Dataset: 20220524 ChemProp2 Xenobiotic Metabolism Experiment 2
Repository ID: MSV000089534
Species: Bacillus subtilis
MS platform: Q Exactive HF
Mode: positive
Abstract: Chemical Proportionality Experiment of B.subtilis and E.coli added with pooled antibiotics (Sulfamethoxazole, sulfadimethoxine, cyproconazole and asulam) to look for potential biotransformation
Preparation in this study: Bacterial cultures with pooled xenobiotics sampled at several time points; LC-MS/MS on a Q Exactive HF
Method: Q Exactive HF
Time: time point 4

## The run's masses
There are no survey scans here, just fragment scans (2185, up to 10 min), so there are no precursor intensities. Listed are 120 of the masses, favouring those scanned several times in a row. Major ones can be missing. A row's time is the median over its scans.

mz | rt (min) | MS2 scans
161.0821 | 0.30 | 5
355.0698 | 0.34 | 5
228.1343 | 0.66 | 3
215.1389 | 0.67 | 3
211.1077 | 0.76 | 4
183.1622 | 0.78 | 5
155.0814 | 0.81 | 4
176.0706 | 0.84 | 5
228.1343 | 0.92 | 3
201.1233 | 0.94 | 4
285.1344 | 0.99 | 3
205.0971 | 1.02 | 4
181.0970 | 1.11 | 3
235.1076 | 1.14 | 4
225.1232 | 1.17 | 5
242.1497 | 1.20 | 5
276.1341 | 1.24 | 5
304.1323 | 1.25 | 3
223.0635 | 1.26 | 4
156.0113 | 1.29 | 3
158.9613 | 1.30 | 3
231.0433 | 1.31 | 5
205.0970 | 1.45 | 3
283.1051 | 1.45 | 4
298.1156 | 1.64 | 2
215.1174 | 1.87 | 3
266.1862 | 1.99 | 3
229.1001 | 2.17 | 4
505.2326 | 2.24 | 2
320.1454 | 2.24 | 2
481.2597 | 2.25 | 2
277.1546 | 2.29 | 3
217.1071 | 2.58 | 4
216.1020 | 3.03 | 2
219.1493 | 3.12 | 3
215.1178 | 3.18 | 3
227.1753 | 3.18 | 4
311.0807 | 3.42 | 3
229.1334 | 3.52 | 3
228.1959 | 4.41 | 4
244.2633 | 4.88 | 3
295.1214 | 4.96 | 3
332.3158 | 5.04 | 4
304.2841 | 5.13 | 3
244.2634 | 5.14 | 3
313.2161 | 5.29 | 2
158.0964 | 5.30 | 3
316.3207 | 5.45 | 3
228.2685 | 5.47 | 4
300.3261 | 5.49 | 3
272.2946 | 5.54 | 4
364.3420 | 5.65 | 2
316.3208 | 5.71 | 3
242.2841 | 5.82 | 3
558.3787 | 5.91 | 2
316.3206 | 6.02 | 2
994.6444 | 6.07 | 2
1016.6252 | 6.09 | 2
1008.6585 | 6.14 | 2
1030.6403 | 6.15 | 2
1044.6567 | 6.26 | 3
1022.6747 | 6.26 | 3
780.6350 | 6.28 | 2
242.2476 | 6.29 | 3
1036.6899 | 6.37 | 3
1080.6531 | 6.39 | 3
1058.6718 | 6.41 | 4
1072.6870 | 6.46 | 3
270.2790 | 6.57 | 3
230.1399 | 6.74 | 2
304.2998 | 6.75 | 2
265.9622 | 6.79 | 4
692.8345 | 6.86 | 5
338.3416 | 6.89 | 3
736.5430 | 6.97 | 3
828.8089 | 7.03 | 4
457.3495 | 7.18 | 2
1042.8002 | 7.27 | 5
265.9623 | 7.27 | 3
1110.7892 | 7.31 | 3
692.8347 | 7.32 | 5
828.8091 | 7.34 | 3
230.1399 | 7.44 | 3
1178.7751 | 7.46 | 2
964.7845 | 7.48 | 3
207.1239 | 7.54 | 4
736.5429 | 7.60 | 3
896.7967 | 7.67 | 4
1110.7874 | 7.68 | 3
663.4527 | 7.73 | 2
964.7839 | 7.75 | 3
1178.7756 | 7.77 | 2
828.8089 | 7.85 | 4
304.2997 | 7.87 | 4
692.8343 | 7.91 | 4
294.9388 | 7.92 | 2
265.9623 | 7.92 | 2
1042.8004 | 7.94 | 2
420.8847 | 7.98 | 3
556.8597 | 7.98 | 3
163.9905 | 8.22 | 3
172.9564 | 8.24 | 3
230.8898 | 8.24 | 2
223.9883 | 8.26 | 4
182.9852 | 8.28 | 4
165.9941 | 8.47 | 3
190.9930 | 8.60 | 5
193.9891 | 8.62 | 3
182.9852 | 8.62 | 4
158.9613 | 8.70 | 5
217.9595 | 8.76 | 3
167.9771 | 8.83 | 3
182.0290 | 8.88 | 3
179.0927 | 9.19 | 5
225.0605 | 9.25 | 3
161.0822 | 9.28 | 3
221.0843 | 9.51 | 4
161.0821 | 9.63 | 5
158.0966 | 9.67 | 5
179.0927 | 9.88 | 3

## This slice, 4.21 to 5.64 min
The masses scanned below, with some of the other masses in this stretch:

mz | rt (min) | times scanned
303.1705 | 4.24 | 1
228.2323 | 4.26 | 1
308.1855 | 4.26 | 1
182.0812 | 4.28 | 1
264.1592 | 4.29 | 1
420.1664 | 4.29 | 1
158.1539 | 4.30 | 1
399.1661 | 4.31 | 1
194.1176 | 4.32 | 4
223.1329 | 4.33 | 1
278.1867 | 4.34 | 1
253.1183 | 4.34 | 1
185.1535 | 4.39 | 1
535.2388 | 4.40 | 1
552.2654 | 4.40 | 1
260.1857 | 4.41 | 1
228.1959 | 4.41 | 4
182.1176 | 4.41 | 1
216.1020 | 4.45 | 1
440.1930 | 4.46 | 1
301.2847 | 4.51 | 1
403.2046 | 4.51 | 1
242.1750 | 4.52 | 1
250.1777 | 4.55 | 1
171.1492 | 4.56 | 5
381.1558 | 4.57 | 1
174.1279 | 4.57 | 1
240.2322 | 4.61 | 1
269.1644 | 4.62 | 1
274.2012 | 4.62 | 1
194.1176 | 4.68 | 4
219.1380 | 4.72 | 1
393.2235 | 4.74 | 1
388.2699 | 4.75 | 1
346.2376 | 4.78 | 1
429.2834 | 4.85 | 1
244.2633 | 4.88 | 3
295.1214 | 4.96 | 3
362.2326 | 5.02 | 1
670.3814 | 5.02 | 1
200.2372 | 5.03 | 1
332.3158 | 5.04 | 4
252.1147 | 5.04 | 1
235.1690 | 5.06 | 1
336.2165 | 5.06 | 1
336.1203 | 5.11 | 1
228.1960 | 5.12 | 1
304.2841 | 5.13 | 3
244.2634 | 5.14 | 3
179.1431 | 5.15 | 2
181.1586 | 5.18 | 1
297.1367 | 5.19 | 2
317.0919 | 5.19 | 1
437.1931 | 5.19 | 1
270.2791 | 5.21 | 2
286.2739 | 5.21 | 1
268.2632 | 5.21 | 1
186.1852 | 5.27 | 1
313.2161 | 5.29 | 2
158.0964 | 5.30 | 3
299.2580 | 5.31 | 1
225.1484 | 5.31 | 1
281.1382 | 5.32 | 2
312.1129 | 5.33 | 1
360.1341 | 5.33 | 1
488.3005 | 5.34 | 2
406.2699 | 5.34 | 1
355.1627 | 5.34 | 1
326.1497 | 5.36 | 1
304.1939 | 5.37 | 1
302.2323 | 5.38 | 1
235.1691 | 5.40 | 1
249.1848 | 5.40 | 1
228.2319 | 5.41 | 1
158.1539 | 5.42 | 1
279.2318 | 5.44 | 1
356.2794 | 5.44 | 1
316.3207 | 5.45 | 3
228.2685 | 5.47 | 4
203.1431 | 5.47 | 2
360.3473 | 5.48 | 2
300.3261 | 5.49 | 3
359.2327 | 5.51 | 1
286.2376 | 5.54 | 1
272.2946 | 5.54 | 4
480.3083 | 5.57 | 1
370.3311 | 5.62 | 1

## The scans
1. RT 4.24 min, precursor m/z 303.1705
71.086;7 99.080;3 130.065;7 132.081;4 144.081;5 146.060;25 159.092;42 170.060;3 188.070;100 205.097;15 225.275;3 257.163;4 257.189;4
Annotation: Ion C17H23N2O3+, likely [M+H]+ of C17H22N2O3; structure open. Confidence 1.00. Class: Carboxylic acids and derivatives.
Peak assignments:
205.097 C11H13N2O2+ loss of C6H10O
188.070 C11H10NO2+
159.092 C10H11N2+
146.060 C9H8NO+
144.081 C10H10N+
130.065 C9H8N+
71.086 C5H11+
Possible structures for C17H22N2O3 [M+H]+ (probability):
2-(hexanoylamino)-3-(1H-indol-3-yl)propanoic acid, CCCCCC(=O)NC(Cc1c[nH]c2ccccc12)C(=O)O (in silico): 0.09
3-(1H-indol-3-yl)-2-(3-methylpentanoylamino)propanoic acid, CCC(C)CC(=O)NC(Cc1c[nH]c2ccccc12)C(=O)O: 0.08
CC(C)C(C)C(=O)NC(Cc1c[nH]c2ccccc12)C(=O)O: 0.07
other: 0.76

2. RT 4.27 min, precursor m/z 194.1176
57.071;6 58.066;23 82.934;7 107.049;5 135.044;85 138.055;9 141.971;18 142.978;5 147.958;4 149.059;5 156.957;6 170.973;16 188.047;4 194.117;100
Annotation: Ion C11H16NO2+, likely [M+H]+ of C11H15NO2; structure open. This scan alone may not settle the call. Confidence 0.86.
Peak assignments:
194.117 precursor
149.059 C9H9O2+ loss of C2H7N
138.055 C7H8NO2+ loss of C4H8
135.044 C8H7O2+ loss of C3H9N
107.049 C7H7O+ loss of C4H9NO
58.066 C3H8N+
57.071 C4H9+

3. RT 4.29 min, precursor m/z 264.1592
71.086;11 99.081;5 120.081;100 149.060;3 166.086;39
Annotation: Ion C15H22NO3+, likely [M+H]+ of C15H21NO3; structure open. Confidence 0.98. Class: Carboxylic acids and derivatives.
Peak assignments:
166.086 C9H12NO2+ loss of C6H10O
120.081 C8H10N+
99.081 C6H11O+
71.086 C5H11+
Possible structures for C15H21NO3 [M+H]+ (probability):
Phe-C6:0, CCCCCC(=O)NC(Cc1ccccc1)C(=O)O: 0.10
2-(4-methylpentanoylamino)-3-phenylpropanoic acid, CC(C)CCC(=O)NC(Cc1ccccc1)C(=O)O: 0.07
other: 0.83

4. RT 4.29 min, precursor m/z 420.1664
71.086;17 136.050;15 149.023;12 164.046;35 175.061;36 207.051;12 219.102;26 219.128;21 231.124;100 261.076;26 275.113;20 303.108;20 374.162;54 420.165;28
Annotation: Ion C22H22N5O4+, likely [M+H]+ of C22H21N5O4; structure open. Confidence 0.84. Class: Carboxylic acids and derivatives.
Peak assignments:
420.165 precursor
374.162 C21H20N5O2+ loss of CH2O2
303.108 C14H15N4O4+
231.124 C12H15N4O+
219.102 C13H15O3+
207.051 C8H7N4O3+
175.061 C8H7N4O+
164.046 C7H6N3O2+
149.023 C8H5O3+
136.050 C6H6N3O+
71.086 C5H11+

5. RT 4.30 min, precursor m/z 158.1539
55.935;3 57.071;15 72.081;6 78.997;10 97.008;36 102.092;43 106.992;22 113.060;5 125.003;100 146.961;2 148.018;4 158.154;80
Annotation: Ion C9H20NO+, likely [M+H]+ of C9H19NO; structure open.

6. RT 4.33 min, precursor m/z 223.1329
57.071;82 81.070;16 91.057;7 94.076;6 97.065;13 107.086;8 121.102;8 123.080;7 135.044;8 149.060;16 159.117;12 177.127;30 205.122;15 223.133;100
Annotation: Ion C13H19O3+, likely [M+H]+ of C13H18O3; structure open. Confidence 0.90.
Peak assignments:
223.133 precursor
205.122 C13H17O2+ loss of H2O
177.127 C12H17O+ loss of CH2O2
159.117 C12H15+ loss of CH2O2 + H2O
149.060 C9H9O2+ loss of C4H10O
135.044 C8H7O2+ loss of C5H12O
123.080 C8H11O+
121.102 C9H13+
107.086 C8H11+
97.065 C6H9O+
81.070 C6H9+
57.071 C4H9+

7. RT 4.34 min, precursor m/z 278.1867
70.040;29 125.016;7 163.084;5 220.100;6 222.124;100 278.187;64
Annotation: Best ion formula, uncertain: C15H24N3O2+. This scan alone may not settle the call. Confidence 0.79.
Peak assignments:
278.187 precursor
222.124 C11H16N3O2+ loss of C4H8

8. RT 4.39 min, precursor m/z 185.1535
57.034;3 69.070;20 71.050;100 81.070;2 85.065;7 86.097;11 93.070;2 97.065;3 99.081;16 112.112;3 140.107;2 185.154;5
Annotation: Fragments with one fitting formula: 99.081 C6H11O+, 85.065 C5H9O+. Formula: undetermined. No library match.

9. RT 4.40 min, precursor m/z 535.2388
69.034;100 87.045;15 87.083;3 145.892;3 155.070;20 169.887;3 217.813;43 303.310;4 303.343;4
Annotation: [M+H]+ of C24H38O13, probably CC(O)CC(=O)OC(C)CC(=O)OC(C)CC(=O)OC(C)CC(=O)OC(C)CC(=O)OC(C)CC(=O)O. Confidence 0.71.
Peak assignments:
155.070 C8H11O3+
87.045 C4H7O2+
69.034 C4H5O+
Possible structures for C24H38O13 [M+H]+ (probability):
CC(O)CC(=O)OC(C)CC(=O)OC(C)CC(=O)OC(C)CC(=O)OC(C)CC(=O)OC(C)CC(=O)O: 0.71
other: 0.29

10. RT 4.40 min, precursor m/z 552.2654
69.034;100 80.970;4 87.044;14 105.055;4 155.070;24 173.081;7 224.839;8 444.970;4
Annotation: Comes out with scan 9, and together they fit one molecule, C24H38O13, as [M+H]+ there and [M+NH4]+ here. [M+NH4]+ of C24H38O13, probably CC(O)CC(=O)OC(C)CC(=O)OC(C)CC(=O)OC(C)CC(=O)OC(C)CC(=O)OC(C)CC(=O)O. Confidence 0.78. Class: Carboxylic acids and derivatives.
Peak assignments:
173.081 C8H13O4+
155.070 C8H11O3+
105.055 C4H9O3+
87.044 C4H7O2+
69.034 C4H5O+
Possible structures for C24H38O13 [M+NH4]+ (probability):
CC(O)CC(=O)OC(C)CC(=O)OC(C)CC(=O)OC(C)CC(=O)OC(C)CC(=O)OC(C)CC(=O)O: 0.78
other: 0.22

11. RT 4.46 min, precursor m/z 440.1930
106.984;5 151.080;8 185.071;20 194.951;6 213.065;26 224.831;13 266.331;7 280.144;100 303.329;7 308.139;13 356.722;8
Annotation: Best ion formula, uncertain: C22H26N5O5+. Confidence 0.64. Class: Carboxylic acids and derivatives.
Peak assignments:
308.139 C18H18N3O2+
280.144 C17H18N3O+
213.065 C12H9N2O2+
185.071 C11H9N2O+

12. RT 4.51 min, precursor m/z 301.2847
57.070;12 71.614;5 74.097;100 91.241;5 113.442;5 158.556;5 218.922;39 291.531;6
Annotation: Best ion formula, uncertain: C17H37N2O2+. This scan alone may not settle the call. Confidence 0.70.
Peak assignments:
74.097 C4H12N+
57.070 C4H9+

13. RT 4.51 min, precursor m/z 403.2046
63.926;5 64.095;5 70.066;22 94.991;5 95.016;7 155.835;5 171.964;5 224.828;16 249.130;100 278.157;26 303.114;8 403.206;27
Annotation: Fragments with one fitting formula: 70.066 C4H8N+. Often a marker: 70.066 (proline immonium); isomers are possible. Ranked ion formulas (unconfirmed): C22H31N2O3S+ 0.14. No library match.

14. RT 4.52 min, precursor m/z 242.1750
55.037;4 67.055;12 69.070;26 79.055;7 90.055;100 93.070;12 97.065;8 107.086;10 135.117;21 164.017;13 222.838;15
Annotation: A weak lead: FA 10:1 amide of alanine, C13H23NO3, [M+H]+. Confidence 0.51.
Peak assignments:
135.117 C10H15+
107.086 C8H11+
97.065 C6H9O+
93.070 C7H9+
90.055 C3H8NO2+
79.055 C6H7+
69.070 C5H9+
67.055 C5H7+

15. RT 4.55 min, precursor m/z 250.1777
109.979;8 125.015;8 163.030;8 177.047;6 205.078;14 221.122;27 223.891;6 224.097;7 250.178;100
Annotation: The ion is C13H25NNaO2+. Another ion of the same compound would help confirm this.

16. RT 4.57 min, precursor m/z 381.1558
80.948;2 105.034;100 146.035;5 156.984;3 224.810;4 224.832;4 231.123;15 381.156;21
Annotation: Best ion formula, uncertain: C20H21N4O4+. Confidence 0.64.
Peak assignments:
381.156 precursor
146.035 C7H4N3O+
105.034 C7H5O+
Possible structures for C20H20N4O4 [M+H]+ (probability):
CCC(C)C(C(=O)O)N(C(=O)c1ccccc1)C(=O)c1cccc(N=[N+]=[N-])c1 (in silico): 0.12
other: 0.88

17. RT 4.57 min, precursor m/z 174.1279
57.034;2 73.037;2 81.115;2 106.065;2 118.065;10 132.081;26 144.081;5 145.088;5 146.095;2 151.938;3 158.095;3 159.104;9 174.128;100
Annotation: [M+H]+ of C12H15N, probably 2,2,4-Trimethyl-1,2-dihydroquinoline, CC1=CC(C)(C)Nc2ccccc21. Confidence 0.86. Class: Quinolines and derivatives.
Peak assignments:
174.128 precursor
159.104 C11H13N+•
145.088 C10H11N+•
144.081 C10H10N+ loss of C2H6
132.081 C9H10N+ loss of C3H6
118.065 C8H8N+ loss of C4H8
106.065 C7H8N+ loss of C5H8
Possible structures for C12H15N [M+H]+ (probability):
2,2,4-Trimethyl-1,2-dihydroquinoline, CC1=CC(C)(C)Nc2ccccc21: 0.86
other: 0.14

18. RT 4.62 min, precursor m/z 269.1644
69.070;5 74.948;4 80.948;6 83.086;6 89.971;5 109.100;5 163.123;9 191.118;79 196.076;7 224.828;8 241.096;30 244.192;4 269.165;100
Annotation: Best ion formula, uncertain: C17H21N2O+. Confidence 0.59.
Peak assignments:
269.165 precursor
196.076 C13H10NO+ loss of C4H11N
191.118 C11H15N2O+ loss of C6H6
163.123 C10H15N2+
83.086 C6H11+
69.070 C5H9+

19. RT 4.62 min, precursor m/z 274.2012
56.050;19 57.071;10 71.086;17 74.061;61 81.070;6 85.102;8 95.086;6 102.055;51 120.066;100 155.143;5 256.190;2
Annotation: Ion C14H28NO4+, likely [M+H]+ of C14H27NO4; structure open. Confidence 1.00. Class: Carboxylic acids and derivatives.
Peak assignments:
155.143 C10H19O+
120.066 C4H10NO3+
102.055 C4H8NO2+
95.086 C7H11+
85.102 C6H13+
81.070 C6H9+
74.061 C3H8NO+
71.086 C5H11+
57.071 C4H9+
56.050 C3H6N+
Possible structures for C14H27NO4 [M+H]+ (probability):
Thr-C10:0, CCCCCCCCCC(=O)NC(C(=O)O)C(C)O (in silico): 0.11
other: 0.89

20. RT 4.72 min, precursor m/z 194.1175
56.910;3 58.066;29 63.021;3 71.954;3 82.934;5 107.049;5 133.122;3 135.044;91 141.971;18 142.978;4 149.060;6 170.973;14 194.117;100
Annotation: [M]+ of C11H16NO2; best candidate, uncertain: (4-carboxyphenyl)methyl-trimethylazanium, C[N+](C)(C)Cc1ccc(C(=O)O)cc1. Confidence 0.55.
Peak assignments:
194.117 precursor
149.060 C9H9O2+ loss of C2H7N
135.044 C8H7O2+ loss of C3H9N
107.049 C7H7O+ loss of C4H9NO
58.066 C3H8N+
Possible structures for C11H16NO2 [M]+ (probability):
(4-carboxyphenyl)methyl-trimethylazanium, C[N+](C)(C)Cc1ccc(C(=O)O)cc1: 0.55
(3-carboxyphenyl)methyl-trimethylazanium, C[N+](C)(C)Cc1cccc(C(=O)O)c1: 0.06
other: 0.39

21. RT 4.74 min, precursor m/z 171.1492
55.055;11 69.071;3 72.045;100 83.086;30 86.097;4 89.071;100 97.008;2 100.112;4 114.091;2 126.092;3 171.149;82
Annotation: Ion C9H19N2O+, likely [M+H]+ of C9H18N2O; structure open. Confidence 0.90.
Peak assignments:
171.149 precursor
89.071 C3H9N2O+ loss of C6H10
83.086 C6H11+ loss of C3H8N2O
72.045 C3H6NO+ loss of C6H13N
55.055 C4H7+
Possible structures for C9H18N2O [M+H]+ (probability):
3-Cyclohexyl-1,1-dimethylurea, CN(C)C(=O)NC1CCCCC1: 0.28
other: 0.72

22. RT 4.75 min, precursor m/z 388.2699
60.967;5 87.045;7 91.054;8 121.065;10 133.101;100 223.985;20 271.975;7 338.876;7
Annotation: Best ion formula, uncertain: C20H38NO6+. Confidence 0.64.
Peak assignments:
133.101 C10H13+
121.065 C8H9O+
91.054 C7H7+
87.045 C4H7O2+
Possible structures for C20H34O6 [M+NH4]+ (probability):
CC(C)c1ccc(COCCOCCOCCOCCOCCO)cc1 (in silico): 0.13
other: 0.87

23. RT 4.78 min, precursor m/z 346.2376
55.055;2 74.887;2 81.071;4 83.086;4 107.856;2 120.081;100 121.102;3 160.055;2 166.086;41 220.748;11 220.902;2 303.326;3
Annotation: Ion C21H32NO3+, likely [M+H]+ of C21H31NO3; structure open. Confidence 0.82. Class: Carboxylic acids and derivatives.
Peak assignments:
166.086 C9H12NO2+
120.081 C8H10N+
83.086 C6H11+

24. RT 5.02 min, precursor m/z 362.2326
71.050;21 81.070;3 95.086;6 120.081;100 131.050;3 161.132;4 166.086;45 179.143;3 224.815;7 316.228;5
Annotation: Ion C21H32NO4+, likely [M+H]+ of C21H31NO4; structure open. Confidence 0.97. Class: Carboxylic acids and derivatives.
Peak assignments:
316.228 C20H30NO2+ loss of CH2O2
166.086 C9H12NO2+
161.132 C12H17+
120.081 C8H10N+
95.086 C7H11+
71.050 C4H7O+

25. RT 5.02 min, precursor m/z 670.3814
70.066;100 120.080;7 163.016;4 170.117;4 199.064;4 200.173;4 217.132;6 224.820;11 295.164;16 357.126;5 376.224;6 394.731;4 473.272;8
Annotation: Ion C35H52N5O8+, likely [M+H]+ of C35H51N5O8; structure open. Confidence 0.97. Class: Polypeptides.
Peak assignments:
376.224 C20H30N3O4+
120.080 C8H10N+
70.066 C4H8N+

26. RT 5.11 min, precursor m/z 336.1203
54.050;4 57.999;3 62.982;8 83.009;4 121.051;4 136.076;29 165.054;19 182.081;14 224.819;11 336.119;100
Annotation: [M+Na]+ of C18H19NO4, probably Coumarin 314, CCOC(=O)c1cc2cc3c4c(c2oc1=O)CCCN4CCC3. Another ion of the same compound would help confirm this. Confidence 0.87.
Peak assignments:
336.119 precursor
182.081 C9H12NO3+
165.054 C9H9O3+
136.076 C8H10NO+

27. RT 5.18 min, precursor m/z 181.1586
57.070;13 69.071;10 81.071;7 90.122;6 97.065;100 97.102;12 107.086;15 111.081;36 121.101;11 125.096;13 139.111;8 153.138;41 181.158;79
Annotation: The ion is C12H21O+. Confidence 1.00. Class: Organooxygen compounds.
Peak assignments:
181.158 precursor
139.111 C9H15O+ loss of C3H6
125.096 C8H13O+ loss of C4H8
121.101 C9H13+ loss of C3H8O
111.081 C7H11O+ loss of C5H10
107.086 C8H11+ loss of C4H10O
97.102 C7H13+ loss of C5H8O
97.065 C6H9O+ loss of C6H12
81.071 C6H9+
69.071 C5H9+
57.070 C4H9+

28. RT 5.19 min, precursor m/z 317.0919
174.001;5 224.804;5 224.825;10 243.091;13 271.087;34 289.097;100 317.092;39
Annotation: Ion C19H13N2O3+, likely [M+H]+ of C19H12N2O3; structure open. Confidence 0.99.
Peak assignments:
317.092 precursor
289.097 C18H13N2O2+ loss of CO
271.087 C18H11N2O+ loss of CH2O2
243.091 C17H11N2+ loss of C2H2O3
Possible structures for C19H12N2O3 [M+H]+ (probability):
1-benzoyl-9H-pyrido[3,4-b]indole-3-carboxylic acid, O=C(O)c1cc2c([nH]c3ccccc32)c(C(=O)c2ccccc2)n1: 0.44
O=Cc1c2[nH]c3ccc(O)cc3c2cc2[nH]c3ccc(O)cc3c12: 0.07
O=Cc1c2[nH]c3ccc(O)cc3c2cc2[nH]c3c(O)cccc3c12: 0.07
O=Cc1c2[nH]c3c(O)cccc3c2cc2[nH]c3ccc(O)cc3c12: 0.05
other: 0.37

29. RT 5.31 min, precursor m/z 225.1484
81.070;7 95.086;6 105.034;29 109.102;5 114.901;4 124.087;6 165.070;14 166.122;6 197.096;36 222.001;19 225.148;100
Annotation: The ion is C13H21O3+. This scan alone may not settle the call.

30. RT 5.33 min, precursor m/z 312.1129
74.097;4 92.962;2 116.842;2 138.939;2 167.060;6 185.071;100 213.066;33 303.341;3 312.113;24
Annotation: Ion C20H14N3O+, likely [M+H]+ of C20H13N3O; structure open. Confidence 0.99.
Peak assignments:
312.113 precursor
185.071 C11H9N2O+
167.060 C11H7N2+
Possible structures for C20H13N3O [M+H]+ (probability):
(1H-Indol-3-yl)(9H-pyrido[3,4-b]indol-1-yl)methanone, O=C(c1c[nH]c2ccccc12)c1nccc2c1[nH]c1ccccc12: 0.16
Marinoquinoline F, O=C(c1c[nH]c2ccccc12)c1nc2ccccc2c2cc[nH]c12: 0.10
other: 0.74

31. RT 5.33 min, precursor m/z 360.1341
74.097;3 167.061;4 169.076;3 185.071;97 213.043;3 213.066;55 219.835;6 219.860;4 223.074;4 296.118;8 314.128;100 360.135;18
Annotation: The ion is C21H18N3O3+. Confidence 1.00. Class: Carboxylic acids and derivatives.
Peak assignments:
360.135 precursor
314.128 C20H16N3O+ loss of CH2O2
296.118 C20H14N3+ loss of CH2O2 + H2O
213.066 C12H9N2O2+
185.071 C11H9N2O+
167.061 C11H7N2+

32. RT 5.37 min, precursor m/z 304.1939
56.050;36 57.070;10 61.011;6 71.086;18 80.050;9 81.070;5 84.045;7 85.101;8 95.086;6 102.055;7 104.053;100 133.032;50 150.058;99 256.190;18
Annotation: [M+H]+ of C15H29NO3S; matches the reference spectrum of O=C(CCCCCCCCC)NC(CCSC)C(=O)O.
Peak assignments:
150.058 C5H12NO2S+
133.032 C5H9O2S+
104.053 C4H10NS+
102.055 C4H8NO2+
95.086 C7H11+
85.101 C6H13+
81.070 C6H9+
71.086 C5H11+
61.011 C2H5S+
57.070 C4H9+
56.050 C3H6N+

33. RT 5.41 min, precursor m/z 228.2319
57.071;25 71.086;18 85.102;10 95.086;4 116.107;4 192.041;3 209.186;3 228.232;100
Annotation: Ion C14H30NO+, likely [M+H]+ of C14H29NO; structure open. Confidence 0.91.
Peak assignments:
228.232 precursor
116.107 C6H14NO+
95.086 C7H11+
85.102 C6H13+
71.086 C5H11+
57.071 C4H9+

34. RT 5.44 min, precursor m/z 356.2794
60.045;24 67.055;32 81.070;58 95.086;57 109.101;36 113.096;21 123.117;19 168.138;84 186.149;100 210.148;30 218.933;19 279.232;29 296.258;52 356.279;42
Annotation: The ion is C20H38NO4+. Confidence 0.98.
Peak assignments:
356.279 precursor
296.258 C18H34NO2+ loss of C2H4O2
279.232 C18H31O2+ loss of C2H7NO2
186.149 C10H20NO2+
168.138 C10H18NO+
123.117 C9H15+
113.096 C7H13O+
109.101 C8H13+
95.086 C7H11+
81.070 C6H9+
67.055 C5H7+
60.045 C2H6NO+

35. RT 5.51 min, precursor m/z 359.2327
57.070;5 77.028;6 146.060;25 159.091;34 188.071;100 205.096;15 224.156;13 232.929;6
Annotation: [M+H]+ of C21H30N2O3; best candidate, uncertain: C10:0 N-Acyl Tryptophan, CCCCCCCCCC(=O)NC(Cc1c[nH]c2ccccc12)C(=O)O. Confidence 0.57. Class: Carboxylic acids and derivatives.
Peak assignments:
224.156 C17H20+•
188.071 C11H10NO2+
159.091 C10H11N2+
146.060 C9H8NO+
57.070 C4H9+
Possible structures for C21H30N2O3 [M+H]+ (probability):
C10:0 N-Acyl Tryptophan, CCCCCCCCCC(=O)NC(Cc1c[nH]c2ccccc12)C(=O)O: 0.57
other: 0.43

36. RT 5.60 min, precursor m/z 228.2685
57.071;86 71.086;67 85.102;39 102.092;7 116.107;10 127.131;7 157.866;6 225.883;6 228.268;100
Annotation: The ion is C15H34N+. Confidence 1.00. Class: Organonitrogen compounds.
Peak assignments:
228.268 precursor
85.102 C6H13+
71.086 C5H11+
57.071 C4H9+

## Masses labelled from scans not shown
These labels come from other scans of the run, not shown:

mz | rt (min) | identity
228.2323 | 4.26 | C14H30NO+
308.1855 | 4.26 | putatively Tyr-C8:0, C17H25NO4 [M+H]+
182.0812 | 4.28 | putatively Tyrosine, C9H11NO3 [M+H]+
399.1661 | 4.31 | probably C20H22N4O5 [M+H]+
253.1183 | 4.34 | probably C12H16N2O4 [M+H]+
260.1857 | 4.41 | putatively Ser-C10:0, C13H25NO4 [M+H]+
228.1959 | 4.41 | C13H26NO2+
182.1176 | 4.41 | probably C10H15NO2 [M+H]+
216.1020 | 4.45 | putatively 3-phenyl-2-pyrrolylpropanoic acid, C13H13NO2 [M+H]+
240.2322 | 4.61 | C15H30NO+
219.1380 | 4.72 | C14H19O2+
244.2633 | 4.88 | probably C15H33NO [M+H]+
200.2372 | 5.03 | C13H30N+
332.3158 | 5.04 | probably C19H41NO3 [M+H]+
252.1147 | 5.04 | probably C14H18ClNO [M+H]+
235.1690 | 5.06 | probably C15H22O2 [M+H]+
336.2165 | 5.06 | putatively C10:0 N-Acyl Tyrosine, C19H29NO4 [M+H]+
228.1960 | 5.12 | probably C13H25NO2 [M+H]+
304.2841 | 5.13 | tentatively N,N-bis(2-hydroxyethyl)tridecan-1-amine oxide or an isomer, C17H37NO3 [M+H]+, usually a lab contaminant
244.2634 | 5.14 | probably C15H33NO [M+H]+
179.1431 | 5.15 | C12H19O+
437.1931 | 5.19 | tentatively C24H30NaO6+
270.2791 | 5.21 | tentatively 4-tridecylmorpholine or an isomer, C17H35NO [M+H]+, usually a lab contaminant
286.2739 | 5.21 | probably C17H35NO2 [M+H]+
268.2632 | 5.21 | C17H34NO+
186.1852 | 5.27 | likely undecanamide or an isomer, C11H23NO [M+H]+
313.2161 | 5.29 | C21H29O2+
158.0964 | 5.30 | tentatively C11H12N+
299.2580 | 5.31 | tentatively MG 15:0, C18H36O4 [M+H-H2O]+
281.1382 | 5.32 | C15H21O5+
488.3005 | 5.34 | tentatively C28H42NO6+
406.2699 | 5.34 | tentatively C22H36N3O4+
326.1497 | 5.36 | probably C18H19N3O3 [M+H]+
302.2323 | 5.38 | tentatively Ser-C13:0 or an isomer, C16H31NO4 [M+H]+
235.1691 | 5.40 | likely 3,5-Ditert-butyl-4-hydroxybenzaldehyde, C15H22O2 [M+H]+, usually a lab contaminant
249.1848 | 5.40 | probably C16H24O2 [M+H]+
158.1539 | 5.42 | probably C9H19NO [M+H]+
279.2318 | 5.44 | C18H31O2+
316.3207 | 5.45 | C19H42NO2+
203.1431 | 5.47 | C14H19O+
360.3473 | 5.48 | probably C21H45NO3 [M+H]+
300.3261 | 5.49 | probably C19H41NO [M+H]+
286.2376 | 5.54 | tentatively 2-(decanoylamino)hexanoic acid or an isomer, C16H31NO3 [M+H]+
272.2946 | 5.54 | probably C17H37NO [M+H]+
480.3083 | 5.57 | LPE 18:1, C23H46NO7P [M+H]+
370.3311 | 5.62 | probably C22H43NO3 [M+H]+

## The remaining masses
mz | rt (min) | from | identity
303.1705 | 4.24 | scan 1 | probably C17H22N2O3 [M+H]+
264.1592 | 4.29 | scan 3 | probably C15H21NO3 [M+H]+
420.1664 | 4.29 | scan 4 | probably C22H21N5O4 [M+H]+
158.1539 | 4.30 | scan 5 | probably C9H19NO [M+H]+
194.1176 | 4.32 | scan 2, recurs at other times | probably C11H15NO2 [M+H]+ (perhaps background, or a peak's tail)
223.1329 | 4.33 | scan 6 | probably C13H18O3 [M+H]+
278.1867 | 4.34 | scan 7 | tentatively C15H24N3O2+
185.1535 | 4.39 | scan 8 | unknown
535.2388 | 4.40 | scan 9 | likely CC(O)CC(=O)OC(C)CC(=O)OC(C)CC(=O)OC(C)CC(=O)OC(C)CC(=O)OC(C)CC(=O)O, C24H38O13 [M+H]+, usually a lab contaminant
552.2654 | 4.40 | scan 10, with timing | probably [M+NH4]+ of the molecule that gives 535.2388 (C24H38O13), usually a lab contaminant
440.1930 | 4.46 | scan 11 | tentatively C22H26N5O5+
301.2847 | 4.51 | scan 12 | tentatively C17H37N2O2+
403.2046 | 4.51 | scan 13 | unknown
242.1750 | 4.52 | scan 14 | tentatively FA 10:1 amide of alanine, C13H23NO3 [M+H]+
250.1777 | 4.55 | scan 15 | probably C13H25NNaO2+
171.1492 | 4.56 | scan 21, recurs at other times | probably C9H18N2O [M+H]+ (perhaps background, or a peak's tail)
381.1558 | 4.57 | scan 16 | tentatively C20H21N4O4+
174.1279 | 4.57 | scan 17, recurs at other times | likely 2,2,4-Trimethyl-1,2-dihydroquinoline, C12H15N [M+H]+, usually a lab contaminant (perhaps background, or a peak's tail)
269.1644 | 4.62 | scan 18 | tentatively C17H21N2O+
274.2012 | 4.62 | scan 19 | probably C14H27NO4 [M+H]+
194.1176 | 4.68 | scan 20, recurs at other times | tentatively (4-carboxyphenyl)methyl-trimethylazanium, C11H16NO2 [M]+, usually a lab contaminant (perhaps background, or a peak's tail)
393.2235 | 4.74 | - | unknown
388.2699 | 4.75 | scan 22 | tentatively C20H38NO6+
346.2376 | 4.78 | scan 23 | probably C21H31NO3 [M+H]+
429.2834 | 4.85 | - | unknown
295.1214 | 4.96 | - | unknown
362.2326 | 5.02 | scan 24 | probably C21H31NO4 [M+H]+
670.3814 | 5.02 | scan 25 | probably C35H51N5O8 [M+H]+
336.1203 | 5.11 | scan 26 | likely Coumarin 314, C18H19NO4 [M+Na]+, usually a lab contaminant
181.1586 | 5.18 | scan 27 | C12H21O+
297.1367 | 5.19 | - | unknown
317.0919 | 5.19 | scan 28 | probably C19H12N2O3 [M+H]+
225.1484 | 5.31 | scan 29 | probably C13H21O3+
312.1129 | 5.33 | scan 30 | probably C20H13N3O [M+H]+
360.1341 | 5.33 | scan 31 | C21H18N3O3+
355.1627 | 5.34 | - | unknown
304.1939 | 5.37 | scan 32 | putatively CCCCCCCCCC(=O)NC(CCSC)C(=O)O, C15H29NO3S [M+H]+
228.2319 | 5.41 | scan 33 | probably C14H29NO [M+H]+
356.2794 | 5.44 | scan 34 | C20H38NO4+
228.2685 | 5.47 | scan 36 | C15H34N+
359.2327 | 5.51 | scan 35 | tentatively C10:0 N-Acyl Tryptophan, C21H30N2O3 [M+H]+

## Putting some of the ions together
- At 4.40 min, 2 masses probably come from one molecule, likely CC(O)CC(=O)OC(C)CC(=O)OC(C)CC(=O)OC(C)CC(=O)OC(C)CC(=O)OC(C)CC(=O)O (C24H38O13), usually a lab contaminant: 535.2388 [M+H]+ and 552.2654 [M+NH4]+.